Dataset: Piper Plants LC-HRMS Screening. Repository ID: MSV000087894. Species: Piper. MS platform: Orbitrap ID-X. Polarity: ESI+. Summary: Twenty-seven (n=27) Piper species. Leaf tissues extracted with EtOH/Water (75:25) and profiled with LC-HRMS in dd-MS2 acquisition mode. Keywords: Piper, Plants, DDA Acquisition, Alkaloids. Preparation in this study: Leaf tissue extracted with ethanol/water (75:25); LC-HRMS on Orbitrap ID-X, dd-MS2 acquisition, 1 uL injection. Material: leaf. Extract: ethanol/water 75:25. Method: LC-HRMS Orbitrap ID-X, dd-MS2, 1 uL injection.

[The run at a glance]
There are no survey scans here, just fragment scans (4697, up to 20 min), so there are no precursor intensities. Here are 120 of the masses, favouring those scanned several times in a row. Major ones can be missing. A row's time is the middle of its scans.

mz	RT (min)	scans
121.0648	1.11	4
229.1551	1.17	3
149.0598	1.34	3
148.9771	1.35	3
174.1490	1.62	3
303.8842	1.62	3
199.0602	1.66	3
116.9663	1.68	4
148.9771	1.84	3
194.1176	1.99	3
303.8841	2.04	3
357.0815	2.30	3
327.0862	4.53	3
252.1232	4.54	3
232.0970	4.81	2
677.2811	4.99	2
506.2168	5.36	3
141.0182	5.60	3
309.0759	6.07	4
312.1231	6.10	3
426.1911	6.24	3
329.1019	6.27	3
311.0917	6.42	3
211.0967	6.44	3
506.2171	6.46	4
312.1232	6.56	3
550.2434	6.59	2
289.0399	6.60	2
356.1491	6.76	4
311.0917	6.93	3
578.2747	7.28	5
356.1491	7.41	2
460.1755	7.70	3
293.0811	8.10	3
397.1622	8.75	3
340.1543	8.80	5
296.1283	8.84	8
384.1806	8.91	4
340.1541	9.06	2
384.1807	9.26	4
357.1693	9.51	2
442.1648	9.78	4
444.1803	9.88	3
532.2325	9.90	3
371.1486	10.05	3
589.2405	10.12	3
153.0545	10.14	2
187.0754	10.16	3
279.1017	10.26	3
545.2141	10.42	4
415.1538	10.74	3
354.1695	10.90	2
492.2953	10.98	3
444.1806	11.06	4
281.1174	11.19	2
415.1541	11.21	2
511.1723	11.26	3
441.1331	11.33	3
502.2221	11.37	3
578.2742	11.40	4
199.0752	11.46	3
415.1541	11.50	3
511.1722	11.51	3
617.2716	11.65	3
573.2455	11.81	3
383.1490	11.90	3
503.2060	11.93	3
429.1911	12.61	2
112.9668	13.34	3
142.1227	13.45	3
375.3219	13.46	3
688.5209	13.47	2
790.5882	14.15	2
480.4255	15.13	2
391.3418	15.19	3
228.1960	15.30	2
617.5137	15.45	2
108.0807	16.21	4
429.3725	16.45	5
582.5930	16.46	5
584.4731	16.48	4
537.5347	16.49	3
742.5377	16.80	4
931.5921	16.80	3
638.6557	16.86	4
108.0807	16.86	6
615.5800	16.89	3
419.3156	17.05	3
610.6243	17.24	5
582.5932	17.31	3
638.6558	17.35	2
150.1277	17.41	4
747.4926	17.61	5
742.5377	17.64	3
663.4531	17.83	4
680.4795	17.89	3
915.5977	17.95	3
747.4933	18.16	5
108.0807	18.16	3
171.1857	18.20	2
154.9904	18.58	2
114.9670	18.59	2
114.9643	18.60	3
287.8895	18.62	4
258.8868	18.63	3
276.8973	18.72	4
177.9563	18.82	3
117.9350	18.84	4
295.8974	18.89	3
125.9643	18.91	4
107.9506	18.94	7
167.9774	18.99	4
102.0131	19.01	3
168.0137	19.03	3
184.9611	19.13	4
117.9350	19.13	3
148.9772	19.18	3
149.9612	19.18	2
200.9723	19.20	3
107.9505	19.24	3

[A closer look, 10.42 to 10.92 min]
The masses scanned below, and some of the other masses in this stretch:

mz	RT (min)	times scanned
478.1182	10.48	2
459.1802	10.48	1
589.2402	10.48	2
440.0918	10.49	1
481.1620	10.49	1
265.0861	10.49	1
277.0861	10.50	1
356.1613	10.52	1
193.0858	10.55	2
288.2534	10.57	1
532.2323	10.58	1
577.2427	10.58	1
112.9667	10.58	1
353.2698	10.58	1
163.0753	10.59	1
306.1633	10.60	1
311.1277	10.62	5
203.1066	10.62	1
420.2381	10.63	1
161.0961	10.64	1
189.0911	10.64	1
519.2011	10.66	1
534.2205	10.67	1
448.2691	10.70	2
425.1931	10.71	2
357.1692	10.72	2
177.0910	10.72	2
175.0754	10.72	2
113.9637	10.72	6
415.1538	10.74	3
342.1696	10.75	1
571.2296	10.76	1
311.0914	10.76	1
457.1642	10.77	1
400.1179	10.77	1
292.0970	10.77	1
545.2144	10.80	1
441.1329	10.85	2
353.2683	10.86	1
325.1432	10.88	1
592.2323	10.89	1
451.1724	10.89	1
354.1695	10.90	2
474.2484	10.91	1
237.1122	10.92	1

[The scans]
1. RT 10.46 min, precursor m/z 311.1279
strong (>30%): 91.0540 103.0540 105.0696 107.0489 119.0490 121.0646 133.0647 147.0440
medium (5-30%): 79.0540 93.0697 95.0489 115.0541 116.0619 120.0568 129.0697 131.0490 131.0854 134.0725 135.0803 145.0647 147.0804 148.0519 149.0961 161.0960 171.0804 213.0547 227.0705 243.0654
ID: Ion C19H19O4+, likely [M+H]+ of C19H18O4; structure open. (p = 0.97).
Annotated peaks:
  m/z 243.0654 C14H11O4+ (C5H8 lost)
  m/z 227.0705 C14H11O3+ (C5H8O lost)
  m/z 213.0547 C13H9O3+ (C6H10O lost)
  m/z 171.0804 C12H11O+ (C7H8O3 lost)
  m/z 161.0960 C11H13O+ (C8H6O3 lost)
  m/z 149.0961 C10H13O+ (C9H6O3 lost)
  m/z 148.0519 C9H8O2+•
  m/z 147.0804 C10H11O+ (C9H8O3 lost)
  m/z 147.0440 C9H7O2+ (C10H12O2 lost)
  m/z 145.0647 C10H9O+ (C9H10O3 lost)
  m/z 135.0803 C9H11O+ (C10H8O3 lost)
  m/z 134.0725 C9H10O+•
  m/z 133.0647 C9H9O+ (C10H10O3 lost)
  m/z 131.0854 C10H11+ (C9H8O4 lost)
  m/z 131.0490 C9H7O+ (C10H12O3 lost)
  m/z 129.0697 C10H9+ (C9H10O4 lost)
  m/z 121.0646 C8H9O+ (C11H10O3 lost)
  m/z 120.0568 C8H8O+•
  m/z 119.0490 C8H7O+ (C11H12O3 lost)
  m/z 116.0619 C9H8+•
  m/z 115.0541 C9H7+ (C10H12O4 lost)
  m/z 107.0489 C7H7O+
  m/z 105.0696 C8H9+
  m/z 103.0540 C8H7+
  m/z 95.0489 C6H7O+
  m/z 93.0697 C7H9+
  m/z 91.0540 C7H7+
  m/z 79.0540 C6H7+

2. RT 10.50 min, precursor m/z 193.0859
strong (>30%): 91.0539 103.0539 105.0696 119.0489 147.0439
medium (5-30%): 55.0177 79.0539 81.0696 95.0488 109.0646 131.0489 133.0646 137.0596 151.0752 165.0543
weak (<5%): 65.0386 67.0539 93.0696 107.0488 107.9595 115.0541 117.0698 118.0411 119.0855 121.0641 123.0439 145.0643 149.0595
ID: Ion formula C11H13O3+; adduct and structure open. (p = 0.99).
Annotated peaks:
  m/z 165.0543 C9H9O3+ (C2H4 lost)
  m/z 151.0752 C9H11O2+ (C2H2O lost)
  m/z 147.0439 C9H7O2+ (C2H6O lost)
  m/z 137.0596 C8H9O2+ (C3H4O lost)
  m/z 133.0646 C9H9O+ (C2H4O2 lost)
  m/z 131.0489 C9H7O+ (C2H6O2 lost)
  m/z 123.0439 C7H7O2+ (C4H6O lost)
  m/z 119.0489 C8H7O+ (C3H6O2 lost)
  m/z 109.0646 C7H9O+ (C4H4O2 lost)
  m/z 105.0696 C8H9+ (C3H4O3 lost)
  m/z 103.0539 C8H7+ (C3H6O3 lost)
  m/z 95.0488 C6H7O+ (C5H6O2 lost)
  m/z 91.0539 C7H7+ (C4H6O3 lost)
  m/z 81.0696 C6H9+ (C5H4O3 lost)
  m/z 79.0539 C6H7+ (C5H6O3 lost)
  m/z 55.0177 C3H3O+ (C8H10O2 lost)

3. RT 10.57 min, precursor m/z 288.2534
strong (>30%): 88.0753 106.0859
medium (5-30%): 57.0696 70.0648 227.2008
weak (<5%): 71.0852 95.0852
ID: C16H33NO3, seen as [M+H]+. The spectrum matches Lauryl diethanolamide, CCCCCCCCCCCC(=O)N(CCO)CCO (MSI level 2). The spectrum does not place double bonds or branches. Belongs to Lipids and lipid-like molecules > Fatty Acyls.
Annotated peaks:
  m/z 227.2008 C14H27O2+ (C2H7NO lost)
  m/z 106.0859 C4H12NO2+ (C12H22O lost)
  m/z 95.0852 C7H11+
  m/z 88.0753 C4H10NO+
  m/z 71.0852 C5H11+
  m/z 70.0648 C4H8N+
  m/z 57.0696 C4H9+

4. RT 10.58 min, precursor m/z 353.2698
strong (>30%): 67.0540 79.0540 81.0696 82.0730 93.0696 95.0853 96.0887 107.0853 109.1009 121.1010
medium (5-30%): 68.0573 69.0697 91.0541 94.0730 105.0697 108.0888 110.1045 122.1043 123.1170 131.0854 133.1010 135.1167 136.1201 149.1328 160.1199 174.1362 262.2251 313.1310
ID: Best ion formula, uncertain: C21H37O4+. Another ion of the same compound would help confirm this. (p = 0.71).
Annotated peaks:
  m/z 149.1328 C11H17+
  m/z 135.1167 C10H15+
  m/z 133.1010 C10H13+
  m/z 131.0854 C10H11+
  m/z 123.1170 C9H15+
  m/z 121.1010 C9H13+
  m/z 109.1009 C8H13+
  m/z 107.0853 C8H11+
  m/z 105.0697 C8H9+
  m/z 95.0853 C7H11+
  m/z 93.0696 C7H9+
  m/z 91.0541 C7H7+
  m/z 81.0696 C6H9+
  m/z 79.0540 C6H7+
  m/z 69.0697 C5H9+
  m/z 67.0540 C5H7+

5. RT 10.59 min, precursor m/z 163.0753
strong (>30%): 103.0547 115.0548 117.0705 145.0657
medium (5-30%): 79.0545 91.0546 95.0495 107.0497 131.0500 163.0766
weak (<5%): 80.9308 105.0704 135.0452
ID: Ion C10H11O2+, likely [M+H-H2O]+ of C10H12O3; structure open. This scan alone may not settle the call. (p = 0.78).
Ranked candidates for C10H12O3 [M+H-H2O]+:
  7-methoxy-2-methyl-2,3-dihydro-1-benzofuran-3-ol, COc1cccc2c1OC(C)C2O: 0.21
  not listed: 0.79
Annotated peaks:
  m/z 163.0766 precursor
  m/z 117.0705 C9H9+ (CH2O2 lost)
  m/z 115.0548 C9H7+ (CH4O2 lost)
  m/z 107.0497 C7H7O+ (C3H4O lost)
  m/z 103.0547 C8H7+ (C2H4O2 lost)
  m/z 95.0495 C6H7O+ (C4H4O lost)
  m/z 91.0546 C7H7+ (C3H4O2 lost)
  m/z 79.0545 C6H7+ (C4H4O2 lost)

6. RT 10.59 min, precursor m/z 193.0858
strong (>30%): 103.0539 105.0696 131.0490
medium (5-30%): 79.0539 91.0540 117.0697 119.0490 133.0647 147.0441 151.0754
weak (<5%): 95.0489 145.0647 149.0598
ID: Ion formula C11H13O3+; adduct and structure open. (p = 0.99).
Annotated peaks:
  m/z 151.0754 C9H11O2+ (C2H2O lost)
  m/z 147.0441 C9H7O2+ (C2H6O lost)
  m/z 133.0647 C9H9O+ (C2H4O2 lost)
  m/z 131.0490 C9H7O+ (C2H6O2 lost)
  m/z 119.0490 C8H7O+ (C3H6O2 lost)
  m/z 117.0697 C9H9+ (C2H4O3 lost)
  m/z 105.0696 C8H9+ (C3H4O3 lost)
  m/z 103.0539 C8H7+ (C3H6O3 lost)
  m/z 91.0540 C7H7+ (C4H6O3 lost)
  m/z 79.0539 C6H7+ (C5H6O3 lost)

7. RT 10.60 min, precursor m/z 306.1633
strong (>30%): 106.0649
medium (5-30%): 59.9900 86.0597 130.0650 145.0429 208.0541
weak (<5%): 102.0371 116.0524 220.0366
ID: buprofezin, CC(C)N1C(=O)N(c2ccccc2)CSC1=NC(C)(C)C; C16H23N3OS, [M+H]+. No standard was run. (p = 0.97). Class: Azolidines.
Ranked candidates for C16H23N3OS [M+H]+:
  buprofezin, CC(C)N1C(=O)N(c2ccccc2)CSC1=NC(C)(C)C: 0.97
  not listed: 0.03
Annotated peaks:
  m/z 208.0541 C9H10N3OS+ (C7H14 lost)
  m/z 145.0429 C5H9N2OS+ (C11H15N lost)
  m/z 130.0650 C9H8N+ (C7H16N2OS lost)
  m/z 106.0649 C7H8N+
  m/z 102.0371 C4H8NS+
  m/z 86.0597 C4H8NO+
  m/z 59.9900 CH2NS+

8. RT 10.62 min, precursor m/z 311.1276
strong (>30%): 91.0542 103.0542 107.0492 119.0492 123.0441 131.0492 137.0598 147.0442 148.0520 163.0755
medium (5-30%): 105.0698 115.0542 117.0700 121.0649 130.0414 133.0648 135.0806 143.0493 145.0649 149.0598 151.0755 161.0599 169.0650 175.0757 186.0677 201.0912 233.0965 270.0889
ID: Ion formula C19H19O4+; adduct and structure open. (p = 1.00).
Annotated peaks:
  m/z 233.0965 C17H13O+ (C2H6O3 lost)
  m/z 201.0912 C13H13O2+ (C6H6O2 lost)
  m/z 175.0757 C11H11O2+ (C8H8O2 lost)
  m/z 169.0650 C12H9O+ (C7H10O3 lost)
  m/z 163.0755 C10H11O2+ (C9H8O2 lost)
  m/z 161.0599 C10H9O2+ (C9H10O2 lost)
  m/z 151.0755 C9H11O2+ (C10H8O2 lost)
  m/z 149.0598 C9H9O2+ (C10H10O2 lost)
  m/z 148.0520 C9H8O2+•
  m/z 147.0442 C9H7O2+ (C10H12O2 lost)
  m/z 145.0649 C10H9O+ (C9H10O3 lost)
  m/z 143.0493 C10H7O+ (C9H12O3 lost)
  m/z 137.0598 C8H9O2+ (C11H10O2 lost)
  m/z 135.0806 C9H11O+ (C10H8O3 lost)
  m/z 133.0648 C9H9O+ (C10H10O3 lost)
  m/z 131.0492 C9H7O+ (C10H12O3 lost)
  m/z 123.0441 C7H7O2+ (C12H12O2 lost)
  m/z 121.0649 C8H9O+ (C11H10O3 lost)
  m/z 119.0492 C8H7O+ (C11H12O3 lost)
  m/z 117.0700 C9H9+ (C10H10O4 lost)
  m/z 115.0542 C9H7+ (C10H12O4 lost)
  m/z 107.0492 C7H7O+
  m/z 105.0698 C8H9+
  m/z 103.0542 C8H7+
  m/z 91.0542 C7H7+

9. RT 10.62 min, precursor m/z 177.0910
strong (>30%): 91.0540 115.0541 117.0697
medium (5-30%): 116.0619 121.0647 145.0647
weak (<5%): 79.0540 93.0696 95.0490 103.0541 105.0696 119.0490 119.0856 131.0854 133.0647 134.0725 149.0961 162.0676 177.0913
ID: Ion formula C11H13O2+; adduct and structure open. (p = 1.00).
Annotated peaks:
  m/z 177.0913 precursor
  m/z 145.0647 C10H9O+ (CH4O lost)
  m/z 133.0647 C9H9O+ (C2H4O lost)
  m/z 121.0647 C8H9O+ (C3H4O lost)
  m/z 117.0697 C9H9+ (C2H4O2 lost)
  m/z 115.0541 C9H7+ (C2H6O2 lost)
  m/z 103.0541 C8H7+ (C3H6O2 lost)
  m/z 91.0540 C7H7+ (C4H6O2 lost)

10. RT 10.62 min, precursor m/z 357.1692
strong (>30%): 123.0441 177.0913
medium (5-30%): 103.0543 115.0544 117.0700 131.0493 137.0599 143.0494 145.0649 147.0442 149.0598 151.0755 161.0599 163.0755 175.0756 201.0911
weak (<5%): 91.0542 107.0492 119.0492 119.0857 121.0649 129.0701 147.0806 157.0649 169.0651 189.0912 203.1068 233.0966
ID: Ion formula C21H25O5+; adduct and structure open. (p = 0.93).
Annotated peaks:
  m/z 201.0911 C13H13O2+ (C8H12O3 lost)
  m/z 177.0913 C11H13O2+ (C10H12O3 lost)
  m/z 175.0756 C11H11O2+ (C10H14O3 lost)
  m/z 163.0755 C10H11O2+ (C11H14O3 lost)
  m/z 161.0599 C10H9O2+ (C11H16O3 lost)
  m/z 157.0649 C11H9O+
  m/z 151.0755 C9H11O2+
  m/z 149.0598 C9H9O2+
  m/z 147.0442 C9H7O2+
  m/z 145.0649 C10H9O+
  m/z 143.0494 C10H7O+
  m/z 137.0599 C8H9O2+
  m/z 131.0493 C9H7O+
  m/z 123.0441 C7H7O2+
  m/z 117.0700 C9H9+
  m/z 115.0544 C9H7+
  m/z 103.0543 C8H7+

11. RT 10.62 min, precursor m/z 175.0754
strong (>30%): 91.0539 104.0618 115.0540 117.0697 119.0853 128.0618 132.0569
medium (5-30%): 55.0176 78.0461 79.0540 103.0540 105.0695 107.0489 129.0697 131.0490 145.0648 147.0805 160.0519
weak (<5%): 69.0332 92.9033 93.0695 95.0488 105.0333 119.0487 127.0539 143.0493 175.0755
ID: Ion formula C11H11O2+; adduct and structure open. (p = 1.00).
Annotated peaks:
  m/z 175.0755 precursor
  m/z 160.0519 C10H8O2+•
  m/z 147.0805 C10H11O+ (CO lost)
  m/z 145.0648 C10H9O+ (CH2O lost)
  m/z 132.0569 C9H8O+•
  m/z 131.0490 C9H7O+ (C2H4O lost)
  m/z 129.0697 C10H9+ (CH2O2 lost)
  m/z 128.0618 C10H8+•
  m/z 119.0853 C9H11+ (C2O2 lost)
  m/z 117.0697 C9H9+ (C2H2O2 lost)
  m/z 115.0540 C9H7+ (C2H4O2 lost)
  m/z 107.0489 C7H7O+ (C4H4O lost)
  m/z 105.0695 C8H9+ (C3H2O2 lost)
  m/z 104.0618 C8H8+•
  m/z 103.0540 C8H7+ (C3H4O2 lost)
  m/z 95.0488 C6H7O+ (C5H4O lost)
  m/z 91.0539 C7H7+ (C4H4O2 lost)
  m/z 79.0540 C6H7+ (C5H4O2 lost)
  m/z 78.0461 C6H6+•
  m/z 55.0176 C3H3O+ (C8H8O lost)

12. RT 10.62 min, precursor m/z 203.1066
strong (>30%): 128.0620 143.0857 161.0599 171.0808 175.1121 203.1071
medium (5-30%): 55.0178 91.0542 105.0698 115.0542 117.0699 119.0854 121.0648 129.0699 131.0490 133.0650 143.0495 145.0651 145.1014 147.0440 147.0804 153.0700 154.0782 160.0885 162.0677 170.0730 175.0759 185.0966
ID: Ion formula C13H15O2+; adduct and structure open. (p = 1.00).
Annotated peaks:
  m/z 203.1071 precursor
  m/z 185.0966 C13H13O+ (H2O lost)
  m/z 175.1121 C12H15O+ (CO lost)
  m/z 175.0759 C11H11O2+ (C2H4 lost)
  m/z 171.0808 C12H11O+ (CH4O lost)
  m/z 170.0730 C12H10O+•
  m/z 162.0677 C10H10O2+•
  m/z 161.0599 C10H9O2+ (C3H6 lost)
  m/z 160.0885 C11H12O+•
  m/z 153.0700 C12H9+
  m/z 147.0804 C10H11O+ (C3H4O lost)
  m/z 147.0440 C9H7O2+ (C4H8 lost)
  m/z 145.1014 C11H13+ (C2H2O2 lost)
  m/z 145.0651 C10H9O+ (C3H6O lost)
  m/z 143.0857 C11H11+ (C2H4O2 lost)
  m/z 143.0495 C10H7O+ (C3H8O lost)
  m/z 133.0650 C9H9O+ (C4H6O lost)
  m/z 131.0490 C9H7O+ (C4H8O lost)
  m/z 129.0699 C10H9+ (C3H6O2 lost)
  m/z 128.0620 C10H8+•
  m/z 121.0648 C8H9O+ (C5H6O lost)
  m/z 119.0854 C9H11+ (C4H4O2 lost)
  m/z 117.0699 C9H9+ (C4H6O2 lost)
  m/z 115.0542 C9H7+ (C4H8O2 lost)
  m/z 105.0698 C8H9+ (C5H6O2 lost)
  m/z 91.0542 C7H7+ (C6H8O2 lost)
  m/z 55.0178 C3H3O+ (C10H12O lost)

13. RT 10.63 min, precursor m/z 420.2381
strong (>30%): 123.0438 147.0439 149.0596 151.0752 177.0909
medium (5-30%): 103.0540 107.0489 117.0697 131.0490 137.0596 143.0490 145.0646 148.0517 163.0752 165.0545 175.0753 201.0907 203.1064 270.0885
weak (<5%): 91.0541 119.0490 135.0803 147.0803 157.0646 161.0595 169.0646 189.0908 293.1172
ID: Ion formula C23H34NO6+; adduct and structure open. (p = 1.00).
Annotated peaks:
  m/z 203.1064 C13H15O2+
  m/z 201.0907 C13H13O2+
  m/z 177.0909 C11H13O2+
  m/z 175.0753 C11H11O2+
  m/z 165.0545 C9H9O3+
  m/z 163.0752 C10H11O2+
  m/z 161.0595 C10H9O2+
  m/z 157.0646 C11H9O+
  m/z 151.0752 C9H11O2+
  m/z 149.0596 C9H9O2+
  m/z 147.0439 C9H7O2+
  m/z 145.0646 C10H9O+
  m/z 143.0490 C10H7O+
  m/z 137.0596 C8H9O2+
  m/z 131.0490 C9H7O+
  m/z 123.0438 C7H7O2+
  m/z 117.0697 C9H9+
  m/z 107.0489 C7H7O+
  m/z 103.0540 C8H7+

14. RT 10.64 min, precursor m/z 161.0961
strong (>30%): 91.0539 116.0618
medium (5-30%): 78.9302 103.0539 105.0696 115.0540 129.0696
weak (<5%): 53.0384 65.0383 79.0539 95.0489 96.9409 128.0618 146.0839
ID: Ion formula C11H13O+; adduct and structure open. (p = 1.00).
Annotated peaks:
  m/z 129.0696 C10H9+ (CH4O lost)
  m/z 116.0618 C9H8+•
  m/z 115.0540 C9H7+ (C2H6O lost)
  m/z 105.0696 C8H9+ (C3H4O lost)
  m/z 103.0539 C8H7+ (C3H6O lost)
  m/z 91.0539 C7H7+ (C4H6O lost)
  m/z 79.0539 C6H7+ (C5H6O lost)
  m/z 53.0384 C4H5+ (C7H8O lost)

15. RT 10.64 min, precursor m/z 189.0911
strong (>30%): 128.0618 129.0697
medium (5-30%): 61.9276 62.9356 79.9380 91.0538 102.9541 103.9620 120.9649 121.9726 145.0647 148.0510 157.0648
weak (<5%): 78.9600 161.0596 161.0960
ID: Ion formula C12H13O2+; adduct and structure open. (p = 1.00).
Ranked candidates for C12H12O2 [M+H]+:
  7-methoxy-5-prop-2-enyl-1-benzofuran, C=CCc1cc(OC)c2occc2c1: 0.11
  not listed: 0.89
Annotated peaks:
  m/z 161.0960 C11H13O+ (CO lost)
  m/z 161.0596 C10H9O2+ (C2H4 lost)
  m/z 157.0648 C11H9O+ (CH4O lost)
  m/z 145.0647 C10H9O+ (C2H4O lost)
  m/z 129.0697 C10H9+ (C2H4O2 lost)
  m/z 128.0618 C10H8+•
  m/z 91.0538 C7H7+ (C5H6O2 lost)

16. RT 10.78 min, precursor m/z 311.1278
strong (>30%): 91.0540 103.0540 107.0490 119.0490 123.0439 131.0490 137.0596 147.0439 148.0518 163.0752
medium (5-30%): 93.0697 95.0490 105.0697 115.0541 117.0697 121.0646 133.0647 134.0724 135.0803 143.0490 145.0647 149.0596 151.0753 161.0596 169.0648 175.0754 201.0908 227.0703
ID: Ion formula C19H19O4+; adduct and structure open. (p = 1.00).
Annotated peaks:
  m/z 227.0703 C14H11O3+ (C5H8O lost)
  m/z 201.0908 C13H13O2+ (C6H6O2 lost)
  m/z 175.0754 C11H11O2+ (C8H8O2 lost)
  m/z 169.0648 C12H9O+ (C7H10O3 lost)
  m/z 163.0752 C10H11O2+ (C9H8O2 lost)
  m/z 161.0596 C10H9O2+ (C9H10O2 lost)
  m/z 151.0753 C9H11O2+ (C10H8O2 lost)
  m/z 149.0596 C9H9O2+ (C10H10O2 lost)
  m/z 148.0518 C9H8O2+•
  m/z 147.0439 C9H7O2+ (C10H12O2 lost)
  m/z 145.0647 C10H9O+ (C9H10O3 lost)
  m/z 143.0490 C10H7O+ (C9H12O3 lost)
  m/z 137.0596 C8H9O2+ (C11H10O2 lost)
  m/z 135.0803 C9H11O+ (C10H8O3 lost)
  m/z 134.0724 C9H10O+•
  m/z 133.0647 C9H9O+ (C10H10O3 lost)
  m/z 131.0490 C9H7O+ (C10H12O3 lost)
  m/z 123.0439 C7H7O2+ (C12H12O2 lost)
  m/z 121.0646 C8H9O+ (C11H10O3 lost)
  m/z 119.0490 C8H7O+ (C11H12O3 lost)
  m/z 117.0697 C9H9+ (C10H10O4 lost)
  m/z 115.0541 C9H7+ (C10H12O4 lost)
  m/z 107.0490 C7H7O+
  m/z 105.0697 C8H9+
  m/z 103.0540 C8H7+
  m/z 95.0490 C6H7O+
  m/z 93.0697 C7H9+
  m/z 91.0540 C7H7+

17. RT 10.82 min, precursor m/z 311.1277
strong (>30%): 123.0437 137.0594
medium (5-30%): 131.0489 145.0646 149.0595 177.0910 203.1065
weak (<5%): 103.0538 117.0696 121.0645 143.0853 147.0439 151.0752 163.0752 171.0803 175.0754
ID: Ion formula C19H19O4+; adduct and structure open. (p = 1.00).
Annotated peaks:
  m/z 203.1065 C13H15O2+ (C6H4O2 lost)
  m/z 177.0910 C11H13O2+ (C8H6O2 lost)
  m/z 171.0803 C12H11O+ (C7H8O3 lost)
  m/z 163.0752 C10H11O2+ (C9H8O2 lost)
  m/z 149.0595 C9H9O2+ (C10H10O2 lost)
  m/z 145.0646 C10H9O+ (C9H10O3 lost)
  m/z 137.0594 C8H9O2+ (C11H10O2 lost)
  m/z 131.0489 C9H7O+ (C10H12O3 lost)
  m/z 123.0437 C7H7O2+ (C12H12O2 lost)
  m/z 121.0645 C8H9O+ (C11H10O3 lost)

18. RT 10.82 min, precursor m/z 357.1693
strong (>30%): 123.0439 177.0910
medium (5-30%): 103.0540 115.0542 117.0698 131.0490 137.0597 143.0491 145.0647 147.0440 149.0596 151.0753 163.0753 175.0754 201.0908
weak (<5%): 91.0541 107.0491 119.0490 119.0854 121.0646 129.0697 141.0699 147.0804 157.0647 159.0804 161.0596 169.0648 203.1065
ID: Ion formula C21H25O5+; adduct and structure open. (p = 0.93).
Annotated peaks:
  m/z 201.0908 C13H13O2+ (C8H12O3 lost)
  m/z 177.0910 C11H13O2+ (C10H12O3 lost)
  m/z 175.0754 C11H11O2+ (C10H14O3 lost)
  m/z 163.0753 C10H11O2+ (C11H14O3 lost)
  m/z 161.0596 C10H9O2+ (C11H16O3 lost)
  m/z 151.0753 C9H11O2+
  m/z 149.0596 C9H9O2+
  m/z 147.0440 C9H7O2+
  m/z 145.0647 C10H9O+
  m/z 143.0491 C10H7O+
  m/z 137.0597 C8H9O2+
  m/z 131.0490 C9H7O+
  m/z 123.0439 C7H7O2+
  m/z 117.0698 C9H9+
  m/z 115.0542 C9H7+
  m/z 103.0540 C8H7+
  m/z 91.0541 C7H7+

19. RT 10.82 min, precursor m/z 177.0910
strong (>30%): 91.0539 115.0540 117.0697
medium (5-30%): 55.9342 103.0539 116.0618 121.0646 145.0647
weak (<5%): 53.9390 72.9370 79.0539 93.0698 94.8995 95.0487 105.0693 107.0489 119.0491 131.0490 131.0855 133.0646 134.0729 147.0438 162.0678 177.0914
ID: Ion formula C11H13O2+; adduct and structure open. (p = 1.00).
Annotated peaks:
  m/z 177.0914 precursor
  m/z 145.0647 C10H9O+ (CH4O lost)
  m/z 133.0646 C9H9O+ (C2H4O lost)
  m/z 121.0646 C8H9O+ (C3H4O lost)
  m/z 119.0491 C8H7O+ (C3H6O lost)
  m/z 117.0697 C9H9+ (C2H4O2 lost)
  m/z 115.0540 C9H7+ (C2H6O2 lost)
  m/z 103.0539 C8H7+ (C3H6O2 lost)
  m/z 93.0698 C7H9+ (C4H4O2 lost)
  m/z 91.0539 C7H7+ (C4H6O2 lost)

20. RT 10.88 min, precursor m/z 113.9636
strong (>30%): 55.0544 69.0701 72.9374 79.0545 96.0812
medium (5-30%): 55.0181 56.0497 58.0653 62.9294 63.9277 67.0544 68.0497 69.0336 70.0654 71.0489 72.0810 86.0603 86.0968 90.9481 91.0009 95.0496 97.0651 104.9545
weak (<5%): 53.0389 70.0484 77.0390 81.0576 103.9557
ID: No confident formula. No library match.

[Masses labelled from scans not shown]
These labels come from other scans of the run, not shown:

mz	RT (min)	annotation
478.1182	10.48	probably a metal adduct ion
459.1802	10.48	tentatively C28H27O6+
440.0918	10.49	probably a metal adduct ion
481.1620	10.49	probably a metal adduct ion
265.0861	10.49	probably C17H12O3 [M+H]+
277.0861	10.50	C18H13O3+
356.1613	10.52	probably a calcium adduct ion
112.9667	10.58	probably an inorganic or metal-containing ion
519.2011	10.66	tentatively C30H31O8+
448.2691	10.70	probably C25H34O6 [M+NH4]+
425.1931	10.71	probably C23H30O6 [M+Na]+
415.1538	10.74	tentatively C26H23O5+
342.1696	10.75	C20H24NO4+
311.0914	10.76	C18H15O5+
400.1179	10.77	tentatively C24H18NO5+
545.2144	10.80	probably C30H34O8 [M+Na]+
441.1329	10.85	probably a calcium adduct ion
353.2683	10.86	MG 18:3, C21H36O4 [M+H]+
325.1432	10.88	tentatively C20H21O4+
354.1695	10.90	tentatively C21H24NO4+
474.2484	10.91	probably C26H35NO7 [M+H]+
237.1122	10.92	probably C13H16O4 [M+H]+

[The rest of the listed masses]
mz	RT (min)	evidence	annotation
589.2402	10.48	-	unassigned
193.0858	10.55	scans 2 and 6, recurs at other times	C11H13O3+ (perhaps background, or a peak's tail)
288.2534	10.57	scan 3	putatively Lauryl diethanolamide or an isomer, C16H33NO3 [M+H]+, usually a lab contaminant
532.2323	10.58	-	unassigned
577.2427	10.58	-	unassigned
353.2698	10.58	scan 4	tentatively C21H37O4+
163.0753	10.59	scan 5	probably C10H12O3 [M+H-H2O]+
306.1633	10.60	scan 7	buprofezin, C16H23N3OS [M+H]+
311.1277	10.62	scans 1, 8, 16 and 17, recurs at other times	probably C19H18O4 [M+H]+ (perhaps background, or a peak's tail)
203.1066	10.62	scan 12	C13H15O2+
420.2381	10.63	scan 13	C23H34NO6+
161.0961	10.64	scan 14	C11H13O+
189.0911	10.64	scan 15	C12H13O2+
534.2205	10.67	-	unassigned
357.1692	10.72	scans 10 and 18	C21H25O5+
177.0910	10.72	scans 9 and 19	C11H13O2+
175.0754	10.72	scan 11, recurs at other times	C11H11O2+ (perhaps background, or a peak's tail)
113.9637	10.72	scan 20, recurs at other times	unassigned (perhaps background, or a peak's tail)
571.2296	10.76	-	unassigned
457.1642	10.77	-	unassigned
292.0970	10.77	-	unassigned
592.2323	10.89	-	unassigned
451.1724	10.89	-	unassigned